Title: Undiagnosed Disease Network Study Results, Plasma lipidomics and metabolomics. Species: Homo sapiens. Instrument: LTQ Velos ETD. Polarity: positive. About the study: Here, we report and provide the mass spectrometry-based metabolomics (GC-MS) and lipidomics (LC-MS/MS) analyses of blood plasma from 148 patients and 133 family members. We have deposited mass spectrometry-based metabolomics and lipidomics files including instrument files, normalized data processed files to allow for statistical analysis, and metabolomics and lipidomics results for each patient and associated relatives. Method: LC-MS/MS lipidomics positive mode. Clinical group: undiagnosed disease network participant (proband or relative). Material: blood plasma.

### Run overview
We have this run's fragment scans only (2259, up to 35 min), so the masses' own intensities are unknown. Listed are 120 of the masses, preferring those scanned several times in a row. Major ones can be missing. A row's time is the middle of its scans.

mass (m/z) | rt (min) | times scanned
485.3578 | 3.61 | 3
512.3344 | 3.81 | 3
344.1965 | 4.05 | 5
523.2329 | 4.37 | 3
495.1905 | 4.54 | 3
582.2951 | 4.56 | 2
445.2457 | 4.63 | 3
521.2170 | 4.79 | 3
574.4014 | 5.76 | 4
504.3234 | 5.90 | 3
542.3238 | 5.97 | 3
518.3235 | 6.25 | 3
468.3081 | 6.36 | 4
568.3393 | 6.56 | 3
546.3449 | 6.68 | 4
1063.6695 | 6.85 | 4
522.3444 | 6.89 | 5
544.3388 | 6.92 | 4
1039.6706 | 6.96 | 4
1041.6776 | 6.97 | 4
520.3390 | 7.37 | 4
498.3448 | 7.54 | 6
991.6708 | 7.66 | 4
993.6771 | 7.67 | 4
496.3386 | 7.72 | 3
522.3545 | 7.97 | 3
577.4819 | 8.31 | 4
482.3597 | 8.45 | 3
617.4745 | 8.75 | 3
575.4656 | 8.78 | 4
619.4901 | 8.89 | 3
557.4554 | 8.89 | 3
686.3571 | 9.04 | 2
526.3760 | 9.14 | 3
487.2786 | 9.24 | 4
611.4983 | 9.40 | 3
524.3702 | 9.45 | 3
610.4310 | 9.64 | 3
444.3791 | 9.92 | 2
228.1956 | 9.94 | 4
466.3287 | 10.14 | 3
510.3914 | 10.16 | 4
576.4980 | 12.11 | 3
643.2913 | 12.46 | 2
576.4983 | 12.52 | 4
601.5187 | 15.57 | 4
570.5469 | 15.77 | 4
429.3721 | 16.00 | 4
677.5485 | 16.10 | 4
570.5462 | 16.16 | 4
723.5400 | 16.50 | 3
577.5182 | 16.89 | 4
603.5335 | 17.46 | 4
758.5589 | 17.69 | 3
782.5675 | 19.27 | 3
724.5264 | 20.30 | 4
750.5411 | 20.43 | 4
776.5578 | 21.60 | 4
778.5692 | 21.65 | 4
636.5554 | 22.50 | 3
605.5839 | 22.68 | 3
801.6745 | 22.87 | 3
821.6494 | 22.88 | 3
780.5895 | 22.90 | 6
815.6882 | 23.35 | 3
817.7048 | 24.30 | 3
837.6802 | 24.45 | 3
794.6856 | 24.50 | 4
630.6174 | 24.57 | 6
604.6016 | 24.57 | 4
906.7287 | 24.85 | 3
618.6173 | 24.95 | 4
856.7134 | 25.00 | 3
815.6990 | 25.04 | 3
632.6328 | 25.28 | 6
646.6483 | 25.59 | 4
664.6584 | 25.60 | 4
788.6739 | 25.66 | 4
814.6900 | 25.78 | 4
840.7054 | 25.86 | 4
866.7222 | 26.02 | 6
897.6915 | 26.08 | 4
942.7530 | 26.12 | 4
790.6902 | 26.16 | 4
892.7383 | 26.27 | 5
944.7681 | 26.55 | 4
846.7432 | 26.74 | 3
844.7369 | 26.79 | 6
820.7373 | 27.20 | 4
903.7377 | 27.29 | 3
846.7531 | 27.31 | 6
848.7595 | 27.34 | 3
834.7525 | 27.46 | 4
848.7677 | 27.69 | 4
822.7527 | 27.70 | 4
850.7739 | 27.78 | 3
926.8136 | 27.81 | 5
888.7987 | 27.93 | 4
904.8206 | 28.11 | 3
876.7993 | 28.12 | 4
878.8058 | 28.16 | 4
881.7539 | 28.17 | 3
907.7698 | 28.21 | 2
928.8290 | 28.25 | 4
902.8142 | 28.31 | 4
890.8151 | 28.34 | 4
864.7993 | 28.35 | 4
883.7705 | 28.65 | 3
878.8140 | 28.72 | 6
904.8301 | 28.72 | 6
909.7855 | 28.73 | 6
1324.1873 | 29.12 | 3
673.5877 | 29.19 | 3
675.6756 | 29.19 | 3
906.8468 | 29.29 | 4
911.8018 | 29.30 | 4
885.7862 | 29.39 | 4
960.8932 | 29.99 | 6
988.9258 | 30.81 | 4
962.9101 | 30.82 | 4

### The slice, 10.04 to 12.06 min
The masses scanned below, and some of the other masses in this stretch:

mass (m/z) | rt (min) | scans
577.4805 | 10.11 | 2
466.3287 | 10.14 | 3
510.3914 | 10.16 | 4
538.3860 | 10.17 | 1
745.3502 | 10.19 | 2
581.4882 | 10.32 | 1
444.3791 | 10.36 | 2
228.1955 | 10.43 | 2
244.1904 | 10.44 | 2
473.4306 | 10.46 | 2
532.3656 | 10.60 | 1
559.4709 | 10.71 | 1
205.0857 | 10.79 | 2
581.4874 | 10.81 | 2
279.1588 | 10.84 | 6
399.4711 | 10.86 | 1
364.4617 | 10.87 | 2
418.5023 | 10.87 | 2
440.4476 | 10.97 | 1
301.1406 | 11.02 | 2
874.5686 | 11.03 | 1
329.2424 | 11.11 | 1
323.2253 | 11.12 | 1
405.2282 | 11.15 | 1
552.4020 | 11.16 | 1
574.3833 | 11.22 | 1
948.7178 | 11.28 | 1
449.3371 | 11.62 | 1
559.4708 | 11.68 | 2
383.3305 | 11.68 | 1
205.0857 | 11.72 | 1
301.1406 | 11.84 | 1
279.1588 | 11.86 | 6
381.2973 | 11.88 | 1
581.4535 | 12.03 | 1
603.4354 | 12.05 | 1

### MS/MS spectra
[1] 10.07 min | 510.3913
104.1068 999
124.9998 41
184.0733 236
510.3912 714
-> Likely the lipid LPC O-18:0 (C26H56NO6P, [M+H]+).
Peak formulas, by exact mass:
- 104.1068 C5H14NO+
- 124.9998 C2H6O4P+
- 184.0733 C5H15NO4P+
- 510.3912 precursor

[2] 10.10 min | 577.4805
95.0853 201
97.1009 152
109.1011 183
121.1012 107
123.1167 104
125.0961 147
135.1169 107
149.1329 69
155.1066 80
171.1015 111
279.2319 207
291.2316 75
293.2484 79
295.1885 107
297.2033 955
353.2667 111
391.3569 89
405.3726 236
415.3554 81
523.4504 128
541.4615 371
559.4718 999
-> C36H65O5+; most likely C36H64O5 as [M+H]+. No structure assigned.
Peak formulas, by exact mass:
- 95.0853 C7H11+
- 97.1009 C7H13+
- 109.1011 C8H13+
- 121.1012 C9H13+
- 123.1167 C9H15+
- 125.0961 C8H13O+
- 135.1169 C10H15+
- 149.1329 C11H17+
- 155.1066 C9H15O2+
- 171.1015 C9H15O3+
- 279.2319 C18H31O2+
- 291.2316 C19H31O2+
- 293.2484 C19H33O2+
- 391.3569 C26H47O2+
- 405.3726 C27H49O2+
- 415.3554 C28H47O2+
- 523.4504 C36H59O2+ (3 H2O lost)
- 541.4615 C36H61O3+ (2 H2O lost)
- 559.4718 C36H63O4+ (H2O lost)

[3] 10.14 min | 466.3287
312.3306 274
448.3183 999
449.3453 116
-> Ion formula probably C23H49NO6P+.
Peak formulas, by exact mass:
- 448.3183 C23H47NO5P+ (H2O lost)

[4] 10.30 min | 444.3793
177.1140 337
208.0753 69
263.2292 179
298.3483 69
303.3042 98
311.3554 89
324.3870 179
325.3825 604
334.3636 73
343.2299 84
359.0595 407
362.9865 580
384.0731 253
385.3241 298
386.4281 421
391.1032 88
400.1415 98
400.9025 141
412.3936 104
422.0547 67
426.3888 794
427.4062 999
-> Likely siloxane background ion. This scan alone may not settle the call.

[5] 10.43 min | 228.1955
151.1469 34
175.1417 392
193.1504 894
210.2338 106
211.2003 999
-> The ion is C13H26NO2+. This scan alone may not settle the call. Some main peaks are unassigned, so the spectrum may be mixed.

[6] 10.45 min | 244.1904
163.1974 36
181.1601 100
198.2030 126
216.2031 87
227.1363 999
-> The ion is C13H26NO3+. This scan alone may not settle the call. Some main peaks are unassigned, so the spectrum may be mixed.

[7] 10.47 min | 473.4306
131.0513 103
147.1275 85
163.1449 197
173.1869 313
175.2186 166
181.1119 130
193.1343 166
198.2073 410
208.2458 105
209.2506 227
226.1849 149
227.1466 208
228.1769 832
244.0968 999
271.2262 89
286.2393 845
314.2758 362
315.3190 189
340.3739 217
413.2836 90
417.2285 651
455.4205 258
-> Ion formula probably C27H57N2O4+.

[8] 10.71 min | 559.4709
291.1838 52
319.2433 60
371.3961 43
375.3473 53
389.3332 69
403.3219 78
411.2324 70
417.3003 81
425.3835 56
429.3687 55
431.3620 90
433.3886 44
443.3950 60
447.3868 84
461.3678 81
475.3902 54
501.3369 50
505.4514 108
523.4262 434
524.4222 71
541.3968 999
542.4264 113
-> Ion formula probably C36H63O4+. This scan alone may not settle the call. Some main peaks are unassigned, so the spectrum may be mixed.

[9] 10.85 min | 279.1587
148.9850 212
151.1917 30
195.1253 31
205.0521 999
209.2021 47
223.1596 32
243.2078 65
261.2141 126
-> The ion is C16H23O4+. This scan alone may not settle the call. Some main peaks are unassigned, so the spectrum may be mixed.

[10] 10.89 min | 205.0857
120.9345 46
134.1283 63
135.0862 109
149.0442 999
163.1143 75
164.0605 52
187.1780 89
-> Ion formula probably C12H13O3+. This scan alone may not settle the call. Some main peaks are unassigned, so the spectrum may be mixed.

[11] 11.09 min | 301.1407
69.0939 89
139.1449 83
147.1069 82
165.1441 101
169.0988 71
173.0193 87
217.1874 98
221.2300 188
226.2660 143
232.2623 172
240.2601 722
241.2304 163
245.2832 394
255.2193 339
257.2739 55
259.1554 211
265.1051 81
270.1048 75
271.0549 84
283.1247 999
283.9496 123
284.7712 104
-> Ion formula probably C16H22NaO4+. This scan alone may not settle the call. Some main peaks are unassigned, so the spectrum may be mixed.

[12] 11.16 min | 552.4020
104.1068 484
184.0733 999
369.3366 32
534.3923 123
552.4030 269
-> lysophosphatidylcholine; LPC 20:0; C28H58NO7P; [M+H]+.
Peak formulas, by exact mass:
- 104.1068 C5H14NO+
- 184.0733 C5H15NO4P+
- 534.3923 C28H57NO6P+ (H2O lost)
- 552.4030 precursor

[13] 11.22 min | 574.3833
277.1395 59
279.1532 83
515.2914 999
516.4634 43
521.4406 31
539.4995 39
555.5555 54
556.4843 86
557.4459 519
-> Comes out with scan 12, and together they fit one molecule, C28H58NO7P, as [M+H]+ there and [M+Na]+ here. So this ion is probably C28H58NNaO7P+.

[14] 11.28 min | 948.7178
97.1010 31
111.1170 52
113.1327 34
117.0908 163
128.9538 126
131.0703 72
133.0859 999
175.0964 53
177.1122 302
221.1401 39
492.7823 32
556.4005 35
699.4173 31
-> [M+NH4]+ of C48H98O16; a weak lead is CCCCCCCCCCCCCCCCCCOCCOCCOCCOCCOCCOCCOCCOCCOCCOCCOCCOCCOCCOCCOCCO or something close to it. Likely class: Organooxygen compounds.
Peak formulas, by exact mass:
- 111.1170 C8H15+
- 117.0908 C6H13O2+
- 131.0703 C6H11O3+
- 133.0859 C6H13O3+
- 175.0964 C8H15O4+
- 177.1122 C8H17O4+

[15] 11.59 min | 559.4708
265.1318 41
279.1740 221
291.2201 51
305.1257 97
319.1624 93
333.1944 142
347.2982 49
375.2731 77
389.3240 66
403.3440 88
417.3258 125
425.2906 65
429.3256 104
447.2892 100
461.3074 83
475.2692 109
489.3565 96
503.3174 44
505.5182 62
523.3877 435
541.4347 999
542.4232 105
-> Ion formula probably C36H63O4+. This scan alone may not settle the call. Some main peaks are unassigned, so the spectrum may be mixed.

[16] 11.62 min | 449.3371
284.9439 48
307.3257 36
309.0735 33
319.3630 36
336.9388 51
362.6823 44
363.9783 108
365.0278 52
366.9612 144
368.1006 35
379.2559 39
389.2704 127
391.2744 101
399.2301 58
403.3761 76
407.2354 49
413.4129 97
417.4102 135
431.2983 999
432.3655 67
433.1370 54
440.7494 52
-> Ion formula probably C26H45N2O4+. This scan alone may not settle the call. Some main peaks are unassigned, so the spectrum may be mixed.

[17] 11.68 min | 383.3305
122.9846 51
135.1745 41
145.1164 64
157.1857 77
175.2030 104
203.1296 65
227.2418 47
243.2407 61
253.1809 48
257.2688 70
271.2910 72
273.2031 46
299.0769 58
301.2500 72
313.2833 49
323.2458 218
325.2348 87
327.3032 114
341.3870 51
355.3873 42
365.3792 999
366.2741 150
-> Ion formula probably C27H43O+. This scan alone may not settle the call. Some main peaks are unassigned, so the spectrum may be mixed.

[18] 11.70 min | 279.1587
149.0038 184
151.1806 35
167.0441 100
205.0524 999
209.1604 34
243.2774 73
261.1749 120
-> The ion is C16H23O4+. This scan alone may not settle the call. Some main peaks are unassigned, so the spectrum may be mixed.

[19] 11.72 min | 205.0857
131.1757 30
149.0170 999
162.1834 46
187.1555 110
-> Ion formula probably C12H13O3+. This scan alone may not settle the call. Some main peaks are unassigned, so the spectrum may be mixed.

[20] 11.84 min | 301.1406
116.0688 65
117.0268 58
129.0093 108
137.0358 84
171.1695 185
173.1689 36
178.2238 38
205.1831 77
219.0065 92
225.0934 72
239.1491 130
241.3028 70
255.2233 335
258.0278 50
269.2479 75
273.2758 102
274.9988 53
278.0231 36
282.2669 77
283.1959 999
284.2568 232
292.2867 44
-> The ion is C16H22NaO4+. This scan alone may not settle the call. Some main peaks are unassigned, so the spectrum may be mixed.

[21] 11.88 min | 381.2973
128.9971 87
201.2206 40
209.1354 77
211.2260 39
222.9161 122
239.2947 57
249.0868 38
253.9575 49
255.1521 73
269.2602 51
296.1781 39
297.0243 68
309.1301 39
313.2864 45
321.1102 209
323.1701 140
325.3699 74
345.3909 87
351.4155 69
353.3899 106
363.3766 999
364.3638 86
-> Ion formula probably C21H42NaO4+. This scan alone may not settle the call.

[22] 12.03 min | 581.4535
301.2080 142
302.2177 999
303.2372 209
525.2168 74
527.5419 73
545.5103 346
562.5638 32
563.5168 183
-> Ion formula probably C36H62NaO4+. This ion alone may not settle the call.

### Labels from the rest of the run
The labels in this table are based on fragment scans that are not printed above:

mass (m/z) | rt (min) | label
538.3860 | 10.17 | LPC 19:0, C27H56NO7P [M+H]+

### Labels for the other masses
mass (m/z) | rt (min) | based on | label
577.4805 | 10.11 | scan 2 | probably C36H64O5 [M+H]+
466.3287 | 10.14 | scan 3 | tentatively C23H49NO6P+
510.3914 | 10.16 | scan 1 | likely LPC O-18:0, C26H56NO6P [M+H]+
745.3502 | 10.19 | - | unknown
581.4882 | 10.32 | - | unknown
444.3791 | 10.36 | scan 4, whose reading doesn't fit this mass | unknown
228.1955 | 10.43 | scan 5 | probably C13H26NO2+ (the spectrum may be mixed)
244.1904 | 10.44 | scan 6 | probably C13H26NO3+ (the spectrum may be mixed)
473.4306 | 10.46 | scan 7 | tentatively C27H57N2O4+
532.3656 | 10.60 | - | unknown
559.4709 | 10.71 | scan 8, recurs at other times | tentatively C36H63O4+ (the spectrum may be mixed) (perhaps background, or a peak's tail)
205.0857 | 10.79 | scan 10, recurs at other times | tentatively C12H13O3+ (the spectrum may be mixed) (perhaps background, or a peak's tail)
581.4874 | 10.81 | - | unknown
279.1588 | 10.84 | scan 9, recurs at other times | probably C16H23O4+ (the spectrum may be mixed) (perhaps background, or a peak's tail)
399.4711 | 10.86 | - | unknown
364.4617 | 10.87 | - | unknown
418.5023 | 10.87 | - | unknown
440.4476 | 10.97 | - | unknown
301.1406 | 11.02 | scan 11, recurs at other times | tentatively C16H22NaO4+ (the spectrum may be mixed) (perhaps background, or a peak's tail)
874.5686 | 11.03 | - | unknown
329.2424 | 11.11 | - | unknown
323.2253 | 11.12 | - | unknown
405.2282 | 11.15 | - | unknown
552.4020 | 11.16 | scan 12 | LPC 20:0, C28H58NO7P [M+H]+
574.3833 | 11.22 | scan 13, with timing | probably [M+Na]+ of the molecule that gives 552.4020 (LPC 20:0)
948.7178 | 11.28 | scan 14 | tentatively CCCCCCCCCCCCCCCCCCOCCOCCOCCOCCOCCOCCOCCOCCOCCOCCOCCOCCOCCOCCOCCO or an isomer, C48H98O16 [M+NH4]+, usually a lab contaminant
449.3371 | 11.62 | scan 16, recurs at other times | tentatively C26H45N2O4+ (the spectrum may be mixed) (perhaps background, or a peak's tail)
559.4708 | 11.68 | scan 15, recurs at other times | tentatively C36H63O4+ (the spectrum may be mixed) (perhaps background, or a peak's tail)
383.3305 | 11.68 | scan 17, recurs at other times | tentatively C27H43O+ (the spectrum may be mixed) (perhaps background, or a peak's tail)
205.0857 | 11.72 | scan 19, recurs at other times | tentatively C12H13O3+ (the spectrum may be mixed) (perhaps background, or a peak's tail)
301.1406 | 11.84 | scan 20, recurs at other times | probably C16H22NaO4+ (the spectrum may be mixed) (perhaps background, or a peak's tail)
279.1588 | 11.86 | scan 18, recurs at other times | probably C16H23O4+ (the spectrum may be mixed) (perhaps background, or a peak's tail)
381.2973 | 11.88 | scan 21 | tentatively C21H42NaO4+
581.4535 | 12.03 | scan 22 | tentatively C36H62NaO4+
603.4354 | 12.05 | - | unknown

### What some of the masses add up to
- At 11.16 min, 2 masses probably come from one molecule, LPC 20:0 (C28H58NO7P): 552.4020 [M+H]+ and 574.3833 [M+Na]+.